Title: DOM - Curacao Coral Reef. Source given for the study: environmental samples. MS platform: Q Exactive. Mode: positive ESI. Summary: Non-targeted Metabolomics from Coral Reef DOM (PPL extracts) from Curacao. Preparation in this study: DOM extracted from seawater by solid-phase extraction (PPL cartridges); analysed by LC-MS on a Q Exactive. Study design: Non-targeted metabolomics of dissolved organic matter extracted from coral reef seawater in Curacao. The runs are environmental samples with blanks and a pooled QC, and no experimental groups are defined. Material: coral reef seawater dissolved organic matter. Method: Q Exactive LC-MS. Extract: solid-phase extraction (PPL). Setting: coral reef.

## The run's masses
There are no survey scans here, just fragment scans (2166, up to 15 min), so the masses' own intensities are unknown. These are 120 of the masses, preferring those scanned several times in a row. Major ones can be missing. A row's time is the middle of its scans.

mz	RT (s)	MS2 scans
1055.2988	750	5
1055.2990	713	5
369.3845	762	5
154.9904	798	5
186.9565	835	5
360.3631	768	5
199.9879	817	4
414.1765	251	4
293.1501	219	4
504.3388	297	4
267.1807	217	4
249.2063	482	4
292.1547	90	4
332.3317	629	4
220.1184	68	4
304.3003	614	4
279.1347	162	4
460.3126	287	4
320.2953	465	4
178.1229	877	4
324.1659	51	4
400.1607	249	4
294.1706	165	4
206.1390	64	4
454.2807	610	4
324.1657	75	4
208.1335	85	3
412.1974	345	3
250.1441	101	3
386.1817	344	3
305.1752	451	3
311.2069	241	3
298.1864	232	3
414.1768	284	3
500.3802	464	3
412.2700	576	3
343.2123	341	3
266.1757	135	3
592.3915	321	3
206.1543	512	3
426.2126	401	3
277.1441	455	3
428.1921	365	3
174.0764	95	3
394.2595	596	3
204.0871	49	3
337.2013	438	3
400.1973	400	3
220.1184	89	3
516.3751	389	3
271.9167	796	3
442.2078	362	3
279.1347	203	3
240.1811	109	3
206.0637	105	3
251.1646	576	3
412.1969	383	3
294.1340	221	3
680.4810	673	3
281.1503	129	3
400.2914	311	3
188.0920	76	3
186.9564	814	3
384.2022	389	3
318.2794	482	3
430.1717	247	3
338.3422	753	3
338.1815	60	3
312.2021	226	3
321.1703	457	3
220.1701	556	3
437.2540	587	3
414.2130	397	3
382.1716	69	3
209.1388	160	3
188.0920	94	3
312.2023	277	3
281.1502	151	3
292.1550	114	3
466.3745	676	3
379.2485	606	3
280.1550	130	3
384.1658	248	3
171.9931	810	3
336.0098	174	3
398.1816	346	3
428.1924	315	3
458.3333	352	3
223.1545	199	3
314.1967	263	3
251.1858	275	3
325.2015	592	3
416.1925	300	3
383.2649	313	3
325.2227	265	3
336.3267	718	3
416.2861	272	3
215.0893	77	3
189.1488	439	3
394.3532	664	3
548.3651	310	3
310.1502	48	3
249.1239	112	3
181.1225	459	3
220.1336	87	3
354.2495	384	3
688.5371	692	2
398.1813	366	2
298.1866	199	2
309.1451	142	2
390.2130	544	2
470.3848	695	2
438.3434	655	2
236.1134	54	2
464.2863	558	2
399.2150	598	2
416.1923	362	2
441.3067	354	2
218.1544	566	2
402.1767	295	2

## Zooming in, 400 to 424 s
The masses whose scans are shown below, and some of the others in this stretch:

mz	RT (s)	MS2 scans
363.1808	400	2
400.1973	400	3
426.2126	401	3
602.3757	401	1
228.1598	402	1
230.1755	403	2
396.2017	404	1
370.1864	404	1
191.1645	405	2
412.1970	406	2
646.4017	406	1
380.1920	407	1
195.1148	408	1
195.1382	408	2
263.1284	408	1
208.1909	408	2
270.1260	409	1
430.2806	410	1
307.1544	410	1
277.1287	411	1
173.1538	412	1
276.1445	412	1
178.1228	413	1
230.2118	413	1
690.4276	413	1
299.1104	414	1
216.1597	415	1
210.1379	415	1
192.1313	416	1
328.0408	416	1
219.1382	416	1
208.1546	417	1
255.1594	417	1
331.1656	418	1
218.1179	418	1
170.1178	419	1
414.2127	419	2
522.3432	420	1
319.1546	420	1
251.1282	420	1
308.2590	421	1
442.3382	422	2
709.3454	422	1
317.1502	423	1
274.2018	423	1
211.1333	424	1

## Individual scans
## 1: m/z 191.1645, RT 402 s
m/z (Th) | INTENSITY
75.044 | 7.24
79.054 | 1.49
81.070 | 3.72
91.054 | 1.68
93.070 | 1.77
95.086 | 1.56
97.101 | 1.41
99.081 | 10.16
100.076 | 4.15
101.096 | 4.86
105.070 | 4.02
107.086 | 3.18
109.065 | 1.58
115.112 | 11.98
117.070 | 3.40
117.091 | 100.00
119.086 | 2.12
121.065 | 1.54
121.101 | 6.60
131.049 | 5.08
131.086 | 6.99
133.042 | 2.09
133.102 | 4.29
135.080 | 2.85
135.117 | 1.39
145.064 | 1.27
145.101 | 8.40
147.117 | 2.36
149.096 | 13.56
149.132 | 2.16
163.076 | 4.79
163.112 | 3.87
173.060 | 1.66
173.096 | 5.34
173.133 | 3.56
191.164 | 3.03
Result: C10H23O3+; most likely C10H22O3 as [M+H]+. No structure assigned. Confidence 0.94.
Peaks: 75.044: C3H7O2+; 99.081: C6H11O+; 101.096: C6H13O+ (loss of C4H10O2); 115.112: C7H15O+ (loss of C3H8O2); 117.091: C6H13O2+ (loss of C4H10O); 121.101: C9H13+; 191.164: C10H23O3+ precursor

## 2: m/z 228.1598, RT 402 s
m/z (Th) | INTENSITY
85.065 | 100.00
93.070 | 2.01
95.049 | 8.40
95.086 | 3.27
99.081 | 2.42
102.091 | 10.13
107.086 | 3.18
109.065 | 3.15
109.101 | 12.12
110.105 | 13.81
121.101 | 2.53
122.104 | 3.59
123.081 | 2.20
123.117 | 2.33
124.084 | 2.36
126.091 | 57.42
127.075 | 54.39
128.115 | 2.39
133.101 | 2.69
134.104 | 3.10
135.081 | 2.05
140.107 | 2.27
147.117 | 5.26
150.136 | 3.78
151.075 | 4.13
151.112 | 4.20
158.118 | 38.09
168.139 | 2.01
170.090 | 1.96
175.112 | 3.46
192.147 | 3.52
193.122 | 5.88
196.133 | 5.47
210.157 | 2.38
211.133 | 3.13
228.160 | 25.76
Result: C12H22NO3+; most likely C12H21NO3 as [M+H]+. No structure assigned. Confidence 0.71.
Peaks: 85.065: C5H9O+; 95.049: C6H7O+; 102.091: C5H12NO+; 109.101: C8H13+; 126.091: C7H12NO+; 127.075: C7H11O2+; 147.117: C11H15+; 151.075: C9H11O2+; 151.112: C10H15O+ (loss of C2H7NO2); 158.118: C8H16NO2+ (loss of C4H6O); 193.122: C12H17O2+ (loss of H2O + NH3); 196.133: C11H18NO2+ (loss of CH4O); 228.160: C12H22NO3+ precursor

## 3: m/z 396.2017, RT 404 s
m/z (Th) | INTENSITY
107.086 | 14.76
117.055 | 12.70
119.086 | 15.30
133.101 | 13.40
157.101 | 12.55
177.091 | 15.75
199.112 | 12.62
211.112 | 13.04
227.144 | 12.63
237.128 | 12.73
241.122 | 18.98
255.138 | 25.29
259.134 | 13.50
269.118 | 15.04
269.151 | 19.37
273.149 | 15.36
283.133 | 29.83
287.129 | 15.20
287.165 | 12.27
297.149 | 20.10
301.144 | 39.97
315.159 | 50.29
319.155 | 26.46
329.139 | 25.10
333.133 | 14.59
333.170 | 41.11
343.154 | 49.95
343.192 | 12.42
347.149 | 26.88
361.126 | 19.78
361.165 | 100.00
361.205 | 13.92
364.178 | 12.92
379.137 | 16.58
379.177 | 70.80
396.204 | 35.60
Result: C20H30NO7+; most likely C20H26O7 as [M+NH4]+. No structure assigned. Confidence 0.96.
Peaks: 107.086: C8H11+; 117.055: C5H9O3+; 119.086: C9H11+; 133.101: C10H13+; 157.101: C12H13+; 177.091: C11H13O2+; 199.112: C14H15O+; 211.112: C15H15O+; 227.144: C16H19O+; 237.128: C17H17O+; 255.138: C17H19O2+; 259.134: C16H19O3+; 269.118: C17H17O3+; 273.149: C17H21O3+; 283.133: C18H19O3+; 287.129: C17H19O4+; 287.165: C18H23O3+; 297.149: C19H21O3+; 301.144: C18H21O4+; 315.159: C19H23O4+; 319.155: C18H23O5+ (loss of C2H7NO2); 329.139: C19H21O5+; 333.133: C18H21O6+; 333.170: C19H25O5+ (loss of CH5NO2); 343.154: C20H23O5+ (loss of 2 H2O + NH3); 347.149: C19H23O6+; 361.165: C20H25O6+ (loss of H2O + NH3); 396.204: C20H30NO7+ precursor

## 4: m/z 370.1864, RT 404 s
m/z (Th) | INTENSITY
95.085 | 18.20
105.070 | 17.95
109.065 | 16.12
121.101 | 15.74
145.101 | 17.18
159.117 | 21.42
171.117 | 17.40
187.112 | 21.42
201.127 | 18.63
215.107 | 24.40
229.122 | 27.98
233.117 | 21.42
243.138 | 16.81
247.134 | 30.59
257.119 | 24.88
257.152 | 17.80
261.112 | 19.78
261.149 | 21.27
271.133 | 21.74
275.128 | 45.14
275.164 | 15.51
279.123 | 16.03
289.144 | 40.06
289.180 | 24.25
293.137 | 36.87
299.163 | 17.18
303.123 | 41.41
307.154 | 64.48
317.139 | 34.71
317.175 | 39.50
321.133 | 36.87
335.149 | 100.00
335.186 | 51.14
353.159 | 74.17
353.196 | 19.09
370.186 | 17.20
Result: C18H28NO7+; most likely C18H24O7 as [M+NH4]+. No structure assigned. Confidence 0.97.
Peaks: 95.085: C7H11+; 105.070: C8H9+; 109.065: C7H9O+; 121.101: C9H13+; 145.101: C11H13+; 159.117: C12H15+; 171.117: C13H15+; 187.112: C13H15O+; 201.127: C14H17O+; 229.122: C15H17O2+; 233.117: C14H17O3+; 243.138: C16H19O2+; 247.134: C15H19O3+; 261.112: C15H17O4+; 261.149: C16H21O3+; 271.133: C17H19O3+; 275.128: C16H19O4+; 275.164: C17H23O3+ (loss of CH5NO4); 279.123: C15H19O5+ (loss of C3H9NO2); 289.144: C17H21O4+; 303.123: C17H19O5+; 307.154: C17H23O5+ (loss of CH5NO2); 317.139: C18H21O5+ (loss of 2 H2O + NH3); 321.133: C17H21O6+; 335.149: C18H23O6+ (loss of H2O + NH3); 353.159: C18H25O7+ (loss of NH3); 370.186: C18H28NO7+ precursor

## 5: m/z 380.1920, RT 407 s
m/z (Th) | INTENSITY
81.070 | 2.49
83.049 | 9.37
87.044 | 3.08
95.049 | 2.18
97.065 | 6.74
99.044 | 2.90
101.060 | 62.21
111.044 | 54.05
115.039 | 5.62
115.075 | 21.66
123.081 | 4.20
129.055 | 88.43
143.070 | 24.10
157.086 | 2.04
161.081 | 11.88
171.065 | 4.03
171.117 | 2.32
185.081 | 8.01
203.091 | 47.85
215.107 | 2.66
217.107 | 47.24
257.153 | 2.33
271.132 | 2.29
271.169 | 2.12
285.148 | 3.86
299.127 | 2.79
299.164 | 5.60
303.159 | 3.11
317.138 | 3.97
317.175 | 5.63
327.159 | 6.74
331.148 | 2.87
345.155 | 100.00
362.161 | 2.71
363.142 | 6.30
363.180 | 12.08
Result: C16H30NO9+; most likely C16H26O9 as [M+NH4]+. No structure assigned. Confidence 0.99. Class: Glycerolipids.
Peaks: 83.049: C5H7O+; 97.065: C6H9O+; 101.060: C5H9O2+; 111.044: C6H7O2+; 115.039: C5H7O3+; 115.075: C6H11O2+; 123.081: C8H11O+; 129.055: C6H9O3+; 143.070: C7H11O3+; 161.081: C7H13O4+; 171.065: C8H11O4+; 185.081: C9H13O4+; 203.091: C9H15O5+; 217.107: C10H17O5+; 345.155: C16H25O8+ (loss of H2O + NH3)

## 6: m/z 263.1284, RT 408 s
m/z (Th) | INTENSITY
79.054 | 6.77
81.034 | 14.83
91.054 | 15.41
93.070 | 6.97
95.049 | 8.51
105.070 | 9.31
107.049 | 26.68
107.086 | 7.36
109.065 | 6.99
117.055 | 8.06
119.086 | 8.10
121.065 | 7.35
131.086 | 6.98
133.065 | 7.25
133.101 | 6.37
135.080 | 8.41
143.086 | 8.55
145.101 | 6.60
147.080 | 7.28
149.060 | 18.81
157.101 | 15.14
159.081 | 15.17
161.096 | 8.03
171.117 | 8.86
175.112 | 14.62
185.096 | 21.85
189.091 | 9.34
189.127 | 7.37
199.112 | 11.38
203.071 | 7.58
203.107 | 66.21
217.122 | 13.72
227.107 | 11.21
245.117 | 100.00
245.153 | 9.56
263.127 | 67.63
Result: Composition C15H19O4+; not identified further. Confidence 1.00.
Peaks: 79.054: C6H7+; 81.034: C5H5O+; 91.054: C7H7+; 93.070: C7H9+; 95.049: C6H7O+; 105.070: C8H9+; 107.049: C7H7O+; 107.086: C8H11+; 109.065: C7H9O+; 117.055: C5H9O3+; 119.086: C9H11+; 121.065: C8H9O+; 131.086: C10H11+; 133.065: C9H9O+; 133.101: C10H13+; 135.080: C9H11O+; 143.086: C11H11+; 145.101: C11H13+; 147.080: C10H11O+; 149.060: C9H9O2+; 157.101: C12H13+; 159.081: C11H11O+; 161.096: C11H13O+; 171.117: C13H15+ (loss of C2H4O4); 175.112: C12H15O+ (loss of C3H4O3); 185.096: C13H13O+ (loss of C2H6O3); 189.091: C12H13O2+ (loss of C3H6O2); 189.127: C13H17O+ (loss of C2H2O3); 199.112: C14H15O+ (loss of CH2O2 + H2O); 203.071: C12H11O3+ (loss of C3H8O); 203.107: C13H15O2+ (loss of C2H4O2); 217.122: C14H17O2+ (loss of CH2O2); 227.107: C15H15O2+ (loss of 2 H2O); 245.117: C15H17O3+ (loss of H2O); 263.127: C15H19O4+ precursor

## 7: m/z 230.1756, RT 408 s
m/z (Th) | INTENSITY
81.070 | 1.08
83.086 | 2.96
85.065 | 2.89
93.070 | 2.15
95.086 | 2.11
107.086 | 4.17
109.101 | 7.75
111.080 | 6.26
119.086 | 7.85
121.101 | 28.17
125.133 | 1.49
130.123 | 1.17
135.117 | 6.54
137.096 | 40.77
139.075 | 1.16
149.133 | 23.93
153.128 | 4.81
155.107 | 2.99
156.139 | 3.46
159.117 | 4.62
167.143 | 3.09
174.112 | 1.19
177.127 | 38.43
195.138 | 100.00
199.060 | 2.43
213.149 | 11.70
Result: C12H24NO3+; most likely C12H20O3 as [M+NH4]+. No structure assigned. Confidence 0.97. Class: Lactones.
Peaks: 107.086: C8H11+; 109.101: C8H13+; 111.080: C7H11O+; 119.086: C9H11+; 121.101: C9H13+; 135.117: C10H15+; 137.096: C9H13O+; 149.133: C11H17+; 153.128: C10H17O+ (loss of C2H7NO2); 159.117: C12H15+; 177.127: C12H17O+ (loss of 2 H2O + NH3); 195.138: C12H19O2+ (loss of H2O + NH3); 213.149: C12H21O3+ (loss of NH3)

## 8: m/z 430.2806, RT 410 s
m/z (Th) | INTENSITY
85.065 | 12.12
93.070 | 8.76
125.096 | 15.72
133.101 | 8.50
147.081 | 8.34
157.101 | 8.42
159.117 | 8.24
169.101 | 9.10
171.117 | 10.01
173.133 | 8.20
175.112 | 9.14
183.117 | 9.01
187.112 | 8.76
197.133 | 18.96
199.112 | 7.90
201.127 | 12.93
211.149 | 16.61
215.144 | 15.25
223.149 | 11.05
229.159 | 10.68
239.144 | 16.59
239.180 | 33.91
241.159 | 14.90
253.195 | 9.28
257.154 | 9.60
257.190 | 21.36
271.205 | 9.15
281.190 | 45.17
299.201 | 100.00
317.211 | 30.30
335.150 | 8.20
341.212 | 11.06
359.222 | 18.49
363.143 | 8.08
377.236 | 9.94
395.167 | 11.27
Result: C22H40NO7+; most likely C22H36O7 as [M+NH4]+. No structure assigned. Confidence 0.94. Class: Prenol lipids.
Peaks: 85.065: C5H9O+; 93.070: C7H9+; 125.096: C8H13O+; 133.101: C10H13+; 147.081: C10H11O+; 157.101: C12H13+; 159.117: C12H15+; 169.101: C13H13+; 171.117: C13H15+; 173.133: C13H17+; 175.112: C12H15O+; 183.117: C14H15+; 187.112: C13H15O+; 197.133: C15H17+; 199.112: C14H15O+; 201.127: C14H17O+; 211.149: C16H19+; 215.144: C15H19O+; 223.149: C17H19+; 229.159: C16H21O+; 253.195: C19H25+; 281.190: C20H25O+; 299.201: C20H27O2+; 317.211: C20H29O3+; 341.212: C22H29O3+; 359.222: C22H31O4+

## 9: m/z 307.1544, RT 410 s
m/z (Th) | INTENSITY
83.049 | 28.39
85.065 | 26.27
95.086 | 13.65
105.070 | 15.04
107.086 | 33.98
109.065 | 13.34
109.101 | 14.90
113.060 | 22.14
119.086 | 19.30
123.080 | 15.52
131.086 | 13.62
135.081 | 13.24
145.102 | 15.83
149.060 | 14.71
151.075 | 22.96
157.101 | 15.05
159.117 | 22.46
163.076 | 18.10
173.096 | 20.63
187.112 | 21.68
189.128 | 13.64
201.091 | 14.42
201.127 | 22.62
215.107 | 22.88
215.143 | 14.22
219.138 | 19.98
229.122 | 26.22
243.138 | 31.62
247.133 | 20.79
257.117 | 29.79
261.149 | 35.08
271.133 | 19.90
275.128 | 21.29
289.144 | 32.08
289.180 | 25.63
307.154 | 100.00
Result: C17H23O5+; most likely C17H22O5 as [M+H]+. No structure assigned. Confidence 0.75.
Peaks: 83.049: C5H7O+; 85.065: C5H9O+; 95.086: C7H11+; 105.070: C8H9+; 107.086: C8H11+; 109.065: C7H9O+; 109.101: C8H13+; 113.060: C6H9O2+; 119.086: C9H11+; 123.080: C8H11O+; 131.086: C10H11+; 135.081: C9H11O+; 145.102: C11H13+; 149.060: C9H9O2+; 151.075: C9H11O2+; 157.101: C12H13+; 159.117: C12H15+; 163.076: C10H11O2+; 173.096: C12H13O+; 187.112: C13H15O+; 189.128: C13H17O+; 201.091: C13H13O2+; 201.127: C14H17O+; 215.107: C14H15O2+ (loss of C3H8O3); 215.143: C15H19O+ (loss of C2H4O4); 219.138: C14H19O2+ (loss of C3H4O3); 229.122: C15H17O2+ (loss of C2H6O3); 243.138: C16H19O2+ (loss of CH2O2 + H2O); 247.133: C15H19O3+ (loss of C2H4O2); 257.117: C16H17O3+; 261.149: C16H21O3+ (loss of CH2O2); 271.133: C17H19O3+ (loss of 2 H2O); 275.128: C16H19O4+ (loss of CH4O); 289.144: C17H21O4+ (loss of H2O); 307.154: C17H23O5+ precursor

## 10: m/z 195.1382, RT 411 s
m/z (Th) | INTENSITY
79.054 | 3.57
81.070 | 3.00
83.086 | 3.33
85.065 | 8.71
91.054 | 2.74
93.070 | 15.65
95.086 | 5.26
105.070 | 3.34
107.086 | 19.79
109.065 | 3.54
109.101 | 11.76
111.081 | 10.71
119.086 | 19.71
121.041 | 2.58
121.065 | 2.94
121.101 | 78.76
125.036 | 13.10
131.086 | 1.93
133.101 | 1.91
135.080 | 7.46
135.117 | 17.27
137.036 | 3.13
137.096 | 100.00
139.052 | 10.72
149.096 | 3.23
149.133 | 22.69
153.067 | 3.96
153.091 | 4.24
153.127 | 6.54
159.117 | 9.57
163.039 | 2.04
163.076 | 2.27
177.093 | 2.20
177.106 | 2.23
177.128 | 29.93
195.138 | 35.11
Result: Comes out with scan 7, and the two masses fit one molecule, C12H20O3, as [M+NH4]+ there and [M+H-H2O]+ here. So this ion is probably C12H19O2+.
Peaks: 85.065: C5H9O+; 93.070: C7H9+; 95.086: C7H11+; 107.086: C8H11+ (loss of C4H8O2); 109.101: C8H13+ (loss of C4H6O2); 111.081: C7H11O+ (loss of C5H8O); 119.086: C9H11+ (loss of C3H8O2); 121.101: C9H13+ (loss of C3H6O2); 135.080: C9H11O+ (loss of C3H8O); 135.117: C10H15+ (loss of C2H4O2); 137.096: C9H13O+ (loss of C3H6O); 149.133: C11H17+ (loss of CH2O2); 153.091: C9H13O2+ (loss of C3H6); 153.127: C10H17O+ (loss of C2H2O); 159.117: C12H15+ (loss of 2 H2O); 177.128: C12H17O+ (loss of H2O); 195.138: C12H19O2+ precursor

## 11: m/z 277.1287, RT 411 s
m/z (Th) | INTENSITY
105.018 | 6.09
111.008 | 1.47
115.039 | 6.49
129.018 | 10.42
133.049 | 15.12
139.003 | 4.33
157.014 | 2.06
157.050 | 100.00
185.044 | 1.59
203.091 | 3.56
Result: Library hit: Triethyl citrate; C12H20O7; [M+H]+; O=C(CC(O)(CC(=O)OCC)C(=O)OCC)OCC. (Organic acids and derivatives / Carboxylic acids and derivatives).
Peaks: 105.018: C3H5O4+; 111.008: C5H3O3+; 115.039: C5H7O3+; 129.018: C5H5O4+; 133.049: C5H9O4+; 157.050: C7H9O4+; 203.091: C9H15O5+ (loss of C3H6O2)

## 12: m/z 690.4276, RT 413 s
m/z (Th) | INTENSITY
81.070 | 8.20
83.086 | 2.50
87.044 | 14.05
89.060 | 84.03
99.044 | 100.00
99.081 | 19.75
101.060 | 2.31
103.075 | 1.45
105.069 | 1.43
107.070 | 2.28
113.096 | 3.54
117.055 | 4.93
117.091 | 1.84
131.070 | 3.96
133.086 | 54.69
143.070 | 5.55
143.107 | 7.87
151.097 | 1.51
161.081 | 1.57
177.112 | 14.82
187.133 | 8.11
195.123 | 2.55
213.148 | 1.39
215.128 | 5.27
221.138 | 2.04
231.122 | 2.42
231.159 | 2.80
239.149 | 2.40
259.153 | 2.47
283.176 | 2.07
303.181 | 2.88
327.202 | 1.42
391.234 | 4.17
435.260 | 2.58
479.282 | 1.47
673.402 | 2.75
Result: C31H64NO15+; most likely C31H60O15 as [M+NH4]+. No structure assigned. Confidence 0.99. Class: Organooxygen compounds.
Peaks: 81.070: C6H9+; 87.044: C4H7O2+; 89.060: C4H9O2+; 99.044: C5H7O2+; 99.081: C6H11O+; 117.055: C5H9O3+; 133.086: C6H13O3+; 143.070: C7H11O3+; 143.107: C8H15O2+; 177.112: C8H17O4+; 187.133: C10H19O3+; 215.128: C11H19O4+
Ranked candidates for C31H60O15 [M+NH4]+: C#CCOCCOCCOCCOCCOCCOCCOCCOCCOCCOCCOCCOCCOCCOCCO (0.19); C=CC(=O)OCCOCCOCCOCCOCCOCCOCCOCCOCCOCCOCCOCCOCCOCC (0.06); none of these (0.75)

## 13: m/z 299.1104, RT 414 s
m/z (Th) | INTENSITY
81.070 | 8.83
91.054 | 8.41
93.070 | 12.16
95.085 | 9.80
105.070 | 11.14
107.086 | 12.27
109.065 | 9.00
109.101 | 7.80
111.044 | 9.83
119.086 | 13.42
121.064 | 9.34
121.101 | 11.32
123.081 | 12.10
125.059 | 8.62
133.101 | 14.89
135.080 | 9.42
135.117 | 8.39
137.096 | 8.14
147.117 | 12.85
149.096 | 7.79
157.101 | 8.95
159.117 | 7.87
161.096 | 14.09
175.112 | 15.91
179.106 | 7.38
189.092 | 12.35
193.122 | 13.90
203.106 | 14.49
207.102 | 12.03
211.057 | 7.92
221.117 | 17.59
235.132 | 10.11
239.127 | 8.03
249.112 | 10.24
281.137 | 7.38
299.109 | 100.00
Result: Comes out with scan 11, and together they fit one molecule, C12H20O7, as [M+H]+ there and [M+Na]+ here. So this ion is probably C12H20NaO7+.
Peaks: 81.070: C6H9+; 91.054: C7H7+; 93.070: C7H9+; 95.085: C7H11+; 105.070: C8H9+; 107.086: C8H11+; 109.065: C7H9O+; 109.101: C8H13+; 111.044: C6H7O2+; 119.086: C9H11+; 121.064: C8H9O+; 121.101: C9H13+; 123.081: C8H11O+; 125.059: C7H9O2+; 133.101: C10H13+; 135.080: C9H11O+; 135.117: C10H15+; 137.096: C9H13O+; 147.117: C11H15+; 149.096: C10H13O+; 157.101: C12H13+; 161.096: C11H13O+; 179.106: C11H15O2+; 207.102: C12H15O3+; 299.109: C12H20NaO7+ precursor

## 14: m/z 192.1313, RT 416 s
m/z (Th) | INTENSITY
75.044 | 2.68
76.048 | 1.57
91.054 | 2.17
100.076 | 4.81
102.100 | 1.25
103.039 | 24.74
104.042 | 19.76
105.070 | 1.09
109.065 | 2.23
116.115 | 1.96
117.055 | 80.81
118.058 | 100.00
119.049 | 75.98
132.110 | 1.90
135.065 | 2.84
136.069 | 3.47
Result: Composition C9H19O4+; not identified further. The selected precursor is its M+1 isotope peak.

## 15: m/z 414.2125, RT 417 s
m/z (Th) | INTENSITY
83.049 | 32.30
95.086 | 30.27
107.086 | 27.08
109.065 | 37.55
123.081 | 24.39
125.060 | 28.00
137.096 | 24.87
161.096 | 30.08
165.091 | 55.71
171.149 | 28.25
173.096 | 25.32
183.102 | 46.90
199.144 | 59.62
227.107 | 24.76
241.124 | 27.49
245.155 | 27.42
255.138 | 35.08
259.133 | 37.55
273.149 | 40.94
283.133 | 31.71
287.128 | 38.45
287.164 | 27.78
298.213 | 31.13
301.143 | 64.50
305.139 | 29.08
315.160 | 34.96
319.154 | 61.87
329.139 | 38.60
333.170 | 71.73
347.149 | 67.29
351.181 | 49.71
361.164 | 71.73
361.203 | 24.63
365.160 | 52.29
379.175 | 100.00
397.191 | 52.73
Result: C20H32NO8+; most likely C20H28O8 as [M+NH4]+. No structure assigned. Confidence 0.95.
Peaks: 83.049: C5H7O+; 95.086: C7H11+; 107.086: C8H11+; 109.065: C7H9O+; 123.081: C8H11O+; 125.060: C7H9O2+; 137.096: C9H13O+; 161.096: C11H13O+; 165.091: C10H13O2+; 173.096: C12H13O+; 183.102: C10H15O3+; 227.107: C15H15O2+; 245.155: C16H21O2+; 255.138: C17H19O2+; 273.149: C17H21O3+; 283.133: C18H19O3+; 287.128: C17H19O4+; 287.164: C18H23O3+; 301.143: C18H21O4+; 305.139: C17H21O5+; 315.160: C19H23O4+; 319.154: C18H23O5+; 329.139: C19H21O5+; 333.170: C19H25O5+; 347.149: C19H23O6+; 351.181: C19H27O6+ (loss of CH5NO2); 361.164: C20H25O6+ (loss of 2 H2O + NH3); 365.160: C19H25O7+; 379.175: C20H27O7+ (loss of H2O + NH3)

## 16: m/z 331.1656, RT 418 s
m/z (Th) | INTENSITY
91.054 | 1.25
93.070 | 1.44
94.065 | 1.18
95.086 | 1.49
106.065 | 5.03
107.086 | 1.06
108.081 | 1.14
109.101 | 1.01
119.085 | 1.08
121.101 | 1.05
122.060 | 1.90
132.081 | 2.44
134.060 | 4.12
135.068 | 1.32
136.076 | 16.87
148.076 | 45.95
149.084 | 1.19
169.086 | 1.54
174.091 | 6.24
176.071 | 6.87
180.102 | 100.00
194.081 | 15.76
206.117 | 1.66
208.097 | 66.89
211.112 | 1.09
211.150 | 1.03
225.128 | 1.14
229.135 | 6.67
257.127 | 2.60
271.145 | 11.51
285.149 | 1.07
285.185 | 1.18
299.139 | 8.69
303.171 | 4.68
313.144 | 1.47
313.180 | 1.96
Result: Composition C18H23N2O4+; not identified further. Confidence 1.00.
Peaks: 106.065: C7H8N+; 134.060: C8H8NO+; 136.076: C8H10NO+; 148.076: C9H10NO+; 174.091: C11H12NO+; 176.071: C10H10NO2+; 180.102: C10H14NO2+; 194.081: C10H12NO3+; 208.097: C11H14NO3+; 229.135: C14H17N2O+; 271.145: C16H19N2O2+ (loss of C2H4O2); 299.139: C17H19N2O3+ (loss of CH4O); 303.171: C17H23N2O3+ (loss of CO)

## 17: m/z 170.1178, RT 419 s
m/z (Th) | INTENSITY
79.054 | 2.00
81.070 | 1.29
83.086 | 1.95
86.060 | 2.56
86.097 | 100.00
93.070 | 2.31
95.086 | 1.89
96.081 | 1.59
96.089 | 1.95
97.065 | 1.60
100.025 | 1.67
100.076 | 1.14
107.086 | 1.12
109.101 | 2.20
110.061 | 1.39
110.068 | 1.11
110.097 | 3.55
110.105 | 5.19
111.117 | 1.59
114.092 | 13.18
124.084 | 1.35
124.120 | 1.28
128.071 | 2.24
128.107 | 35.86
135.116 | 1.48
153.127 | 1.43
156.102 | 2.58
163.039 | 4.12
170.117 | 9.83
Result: C9H16NO2+; most likely C9H15NO2 as [M+H]+. No structure assigned. Confidence 0.75.
Peaks: 86.097: C5H12N+ (loss of C4H4O2); 114.092: C6H12NO+ (loss of C3H4O); 128.107: C7H14NO+ (loss of C2H2O); 170.117: C9H16NO2+ precursor

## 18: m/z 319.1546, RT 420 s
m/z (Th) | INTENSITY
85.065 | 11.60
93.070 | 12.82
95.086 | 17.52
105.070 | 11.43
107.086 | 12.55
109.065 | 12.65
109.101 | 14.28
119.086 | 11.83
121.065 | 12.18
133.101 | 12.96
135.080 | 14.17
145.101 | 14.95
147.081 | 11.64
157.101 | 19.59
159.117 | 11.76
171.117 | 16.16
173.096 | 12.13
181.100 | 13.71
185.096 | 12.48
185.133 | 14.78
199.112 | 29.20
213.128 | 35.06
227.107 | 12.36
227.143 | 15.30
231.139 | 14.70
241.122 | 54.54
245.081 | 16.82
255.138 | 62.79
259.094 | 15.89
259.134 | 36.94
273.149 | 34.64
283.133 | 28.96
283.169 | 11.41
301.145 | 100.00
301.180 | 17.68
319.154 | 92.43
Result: Composition C18H23O5+; not identified further. Confidence 1.00.
Peaks: 85.065: C5H9O+; 93.070: C7H9+; 95.086: C7H11+; 105.070: C8H9+; 107.086: C8H11+; 109.065: C7H9O+; 109.101: C8H13+; 119.086: C9H11+; 121.065: C8H9O+; 133.101: C10H13+; 135.080: C9H11O+; 145.101: C11H13+; 147.081: C10H11O+; 157.101: C12H13+; 159.117: C12H15+; 171.117: C13H15+; 173.096: C12H13O+; 185.096: C13H13O+; 185.133: C14H17+; 199.112: C14H15O+; 213.128: C15H17O+; 227.107: C15H15O2+ (loss of C3H8O3); 227.143: C16H19O+ (loss of C2H4O4); 231.139: C15H19O2+ (loss of C3H4O3); 241.122: C16H17O2+ (loss of C2H6O3); 245.081: C14H13O4+ (loss of C4H10O); 255.138: C17H19O2+ (loss of CH2O2 + H2O); 259.134: C16H19O3+ (loss of C2H4O2); 273.149: C17H21O3+ (loss of CH2O2); 283.133: C18H19O3+ (loss of 2 H2O); 301.145: C18H21O4+ (loss of H2O); 319.154: C18H23O5+ precursor

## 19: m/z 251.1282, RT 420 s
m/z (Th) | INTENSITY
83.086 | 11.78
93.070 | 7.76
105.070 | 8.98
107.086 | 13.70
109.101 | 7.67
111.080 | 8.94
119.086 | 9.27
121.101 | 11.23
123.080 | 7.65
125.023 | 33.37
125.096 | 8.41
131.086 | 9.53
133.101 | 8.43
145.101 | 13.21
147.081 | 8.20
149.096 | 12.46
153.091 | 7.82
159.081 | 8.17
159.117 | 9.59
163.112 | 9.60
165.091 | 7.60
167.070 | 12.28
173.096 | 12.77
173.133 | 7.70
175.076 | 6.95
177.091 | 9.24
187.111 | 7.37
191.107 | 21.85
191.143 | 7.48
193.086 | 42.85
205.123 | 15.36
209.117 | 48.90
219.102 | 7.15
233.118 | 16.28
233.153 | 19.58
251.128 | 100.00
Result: Composition C14H19O4+; not identified further. Confidence 1.00.
Peaks: 83.086: C6H11+; 93.070: C7H9+; 105.070: C8H9+; 107.086: C8H11+; 109.101: C8H13+; 111.080: C7H11O+; 119.086: C9H11+; 121.101: C9H13+; 123.080: C8H11O+; 125.023: C6H5O3+; 125.096: C8H13O+; 131.086: C10H11+; 133.101: C10H13+; 145.101: C11H13+; 147.081: C10H11O+; 149.096: C10H13O+; 153.091: C9H13O2+ (loss of C5H6O2); 159.081: C11H11O+ (loss of C3H8O3); 159.117: C12H15+ (loss of C2H4O4); 163.112: C11H15O+ (loss of C3H4O3); 165.091: C10H13O2+ (loss of C4H6O2); 167.070: C9H11O3+ (loss of C5H8O); 173.096: C12H13O+ (loss of C2H6O3); 173.133: C13H17+ (loss of CH2O4); 175.076: C11H11O2+ (loss of C3H8O2); 177.091: C11H13O2+ (loss of C3H6O2); 187.111: C13H15O+ (loss of CH2O2 + H2O); 191.107: C12H15O2+ (loss of C2H4O2); 193.086: C11H13O3+ (loss of C3H6O); 205.123: C13H17O2+ (loss of CH2O2); 209.117: C12H17O3+ (loss of C2H2O); 219.102: C13H15O3+ (loss of CH4O); 233.118: C14H17O3+ (loss of H2O); 251.128: C14H19O4+ precursor

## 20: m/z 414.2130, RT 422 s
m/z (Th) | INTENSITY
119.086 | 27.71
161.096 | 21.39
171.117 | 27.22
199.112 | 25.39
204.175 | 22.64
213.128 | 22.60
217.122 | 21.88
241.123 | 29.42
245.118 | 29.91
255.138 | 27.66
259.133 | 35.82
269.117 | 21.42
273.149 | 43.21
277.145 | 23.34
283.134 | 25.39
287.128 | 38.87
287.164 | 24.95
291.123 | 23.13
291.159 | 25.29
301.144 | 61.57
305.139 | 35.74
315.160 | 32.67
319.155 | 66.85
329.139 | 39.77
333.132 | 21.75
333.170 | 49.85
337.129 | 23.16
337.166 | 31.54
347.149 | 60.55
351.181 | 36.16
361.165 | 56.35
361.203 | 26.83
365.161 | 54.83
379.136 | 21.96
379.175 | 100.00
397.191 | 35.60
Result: Composition C20H32NO8+; not identified further. Confidence 1.00.
Peaks: 119.086: C9H11+; 161.096: C11H13O+; 171.117: C13H15+; 199.112: C14H15O+; 204.175: C14H22N+; 213.128: C15H17O+; 217.122: C14H17O2+; 255.138: C17H19O2+; 269.117: C17H17O3+; 273.149: C17H21O3+; 277.145: C16H21O4+; 283.134: C18H19O3+; 287.128: C17H19O4+; 287.164: C18H23O3+; 291.159: C17H23O4+; 301.144: C18H21O4+; 305.139: C17H21O5+; 315.160: C19H23O4+; 319.155: C18H23O5+; 329.139: C19H21O5+; 333.170: C19H25O5+; 337.129: C17H21O7+; 337.166: C18H25O6+ (loss of C2H7NO2); 347.149: C19H23O6+; 351.181: C19H27O6+ (loss of CH5NO2); 361.165: C20H25O6+ (loss of 2 H2O + NH3); 365.161: C19H25O7+; 379.175: C20H27O7+ (loss of H2O + NH3)

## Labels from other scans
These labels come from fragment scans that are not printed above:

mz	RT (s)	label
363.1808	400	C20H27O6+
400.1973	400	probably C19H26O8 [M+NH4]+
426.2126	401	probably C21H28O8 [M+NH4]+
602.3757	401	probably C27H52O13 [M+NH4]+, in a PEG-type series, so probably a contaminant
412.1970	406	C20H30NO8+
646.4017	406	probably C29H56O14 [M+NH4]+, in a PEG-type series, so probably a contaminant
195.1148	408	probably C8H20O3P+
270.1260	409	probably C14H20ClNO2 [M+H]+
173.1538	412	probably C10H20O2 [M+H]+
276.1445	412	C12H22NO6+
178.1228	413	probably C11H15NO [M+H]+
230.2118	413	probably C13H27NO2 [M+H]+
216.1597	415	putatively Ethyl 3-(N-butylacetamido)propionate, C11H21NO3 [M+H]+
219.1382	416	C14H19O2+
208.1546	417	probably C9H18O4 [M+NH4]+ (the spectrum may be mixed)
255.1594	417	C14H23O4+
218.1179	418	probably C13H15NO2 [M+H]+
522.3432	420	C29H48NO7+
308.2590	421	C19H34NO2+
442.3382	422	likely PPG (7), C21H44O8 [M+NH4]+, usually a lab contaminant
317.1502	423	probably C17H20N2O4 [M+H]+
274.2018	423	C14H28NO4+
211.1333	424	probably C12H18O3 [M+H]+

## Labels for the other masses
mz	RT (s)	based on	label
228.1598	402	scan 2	probably C12H21NO3 [M+H]+
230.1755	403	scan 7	probably C12H20O3 [M+NH4]+
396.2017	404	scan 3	probably C20H26O7 [M+NH4]+
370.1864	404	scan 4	probably C18H24O7 [M+NH4]+
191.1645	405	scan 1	probably C10H22O3 [M+H]+
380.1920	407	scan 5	probably C16H26O9 [M+NH4]+
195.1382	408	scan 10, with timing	probably [M+H-H2O]+ of the molecule that gives 230.1755 (C12H20O3)
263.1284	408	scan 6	C15H19O4+
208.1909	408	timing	probably [M+NH4]+ of the molecule that gives 191.1645 (C10H22O3)
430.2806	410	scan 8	probably C22H36O7 [M+NH4]+
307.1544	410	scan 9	probably C17H22O5 [M+H]+
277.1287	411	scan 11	putatively Triethyl citrate, C12H20O7 [M+H]+, usually a lab contaminant
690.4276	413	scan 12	probably C31H60O15 [M+NH4]+, in a PEG-type series, so probably a contaminant
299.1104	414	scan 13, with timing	probably [M+Na]+ of the molecule that gives 277.1287 (putatively Triethyl citrate), usually a lab contaminant
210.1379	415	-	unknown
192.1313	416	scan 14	perhaps an isotope peak of C9H19O4+
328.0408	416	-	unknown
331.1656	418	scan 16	C18H23N2O4+
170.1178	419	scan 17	probably C9H15NO2 [M+H]+
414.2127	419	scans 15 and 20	probably C20H28O8 [M+NH4]+
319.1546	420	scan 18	C18H23O5+
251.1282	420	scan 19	C14H19O4+
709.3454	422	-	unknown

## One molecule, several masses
- At 403 s, 2 masses probably come from one molecule, C12H20O3: 230.1755 [M+NH4]+ and 195.1382 [M+H-H2O]+.
- At 405 s, 2 masses probably come from one molecule, C10H22O3: 191.1645 [M+H]+ and 208.1909 [M+NH4]+.
- At 411 s, 2 masses probably come from one molecule, putatively Triethyl citrate (C12H20O7), usually a lab contaminant: 277.1287 [M+H]+ and 299.1104 [M+Na]+.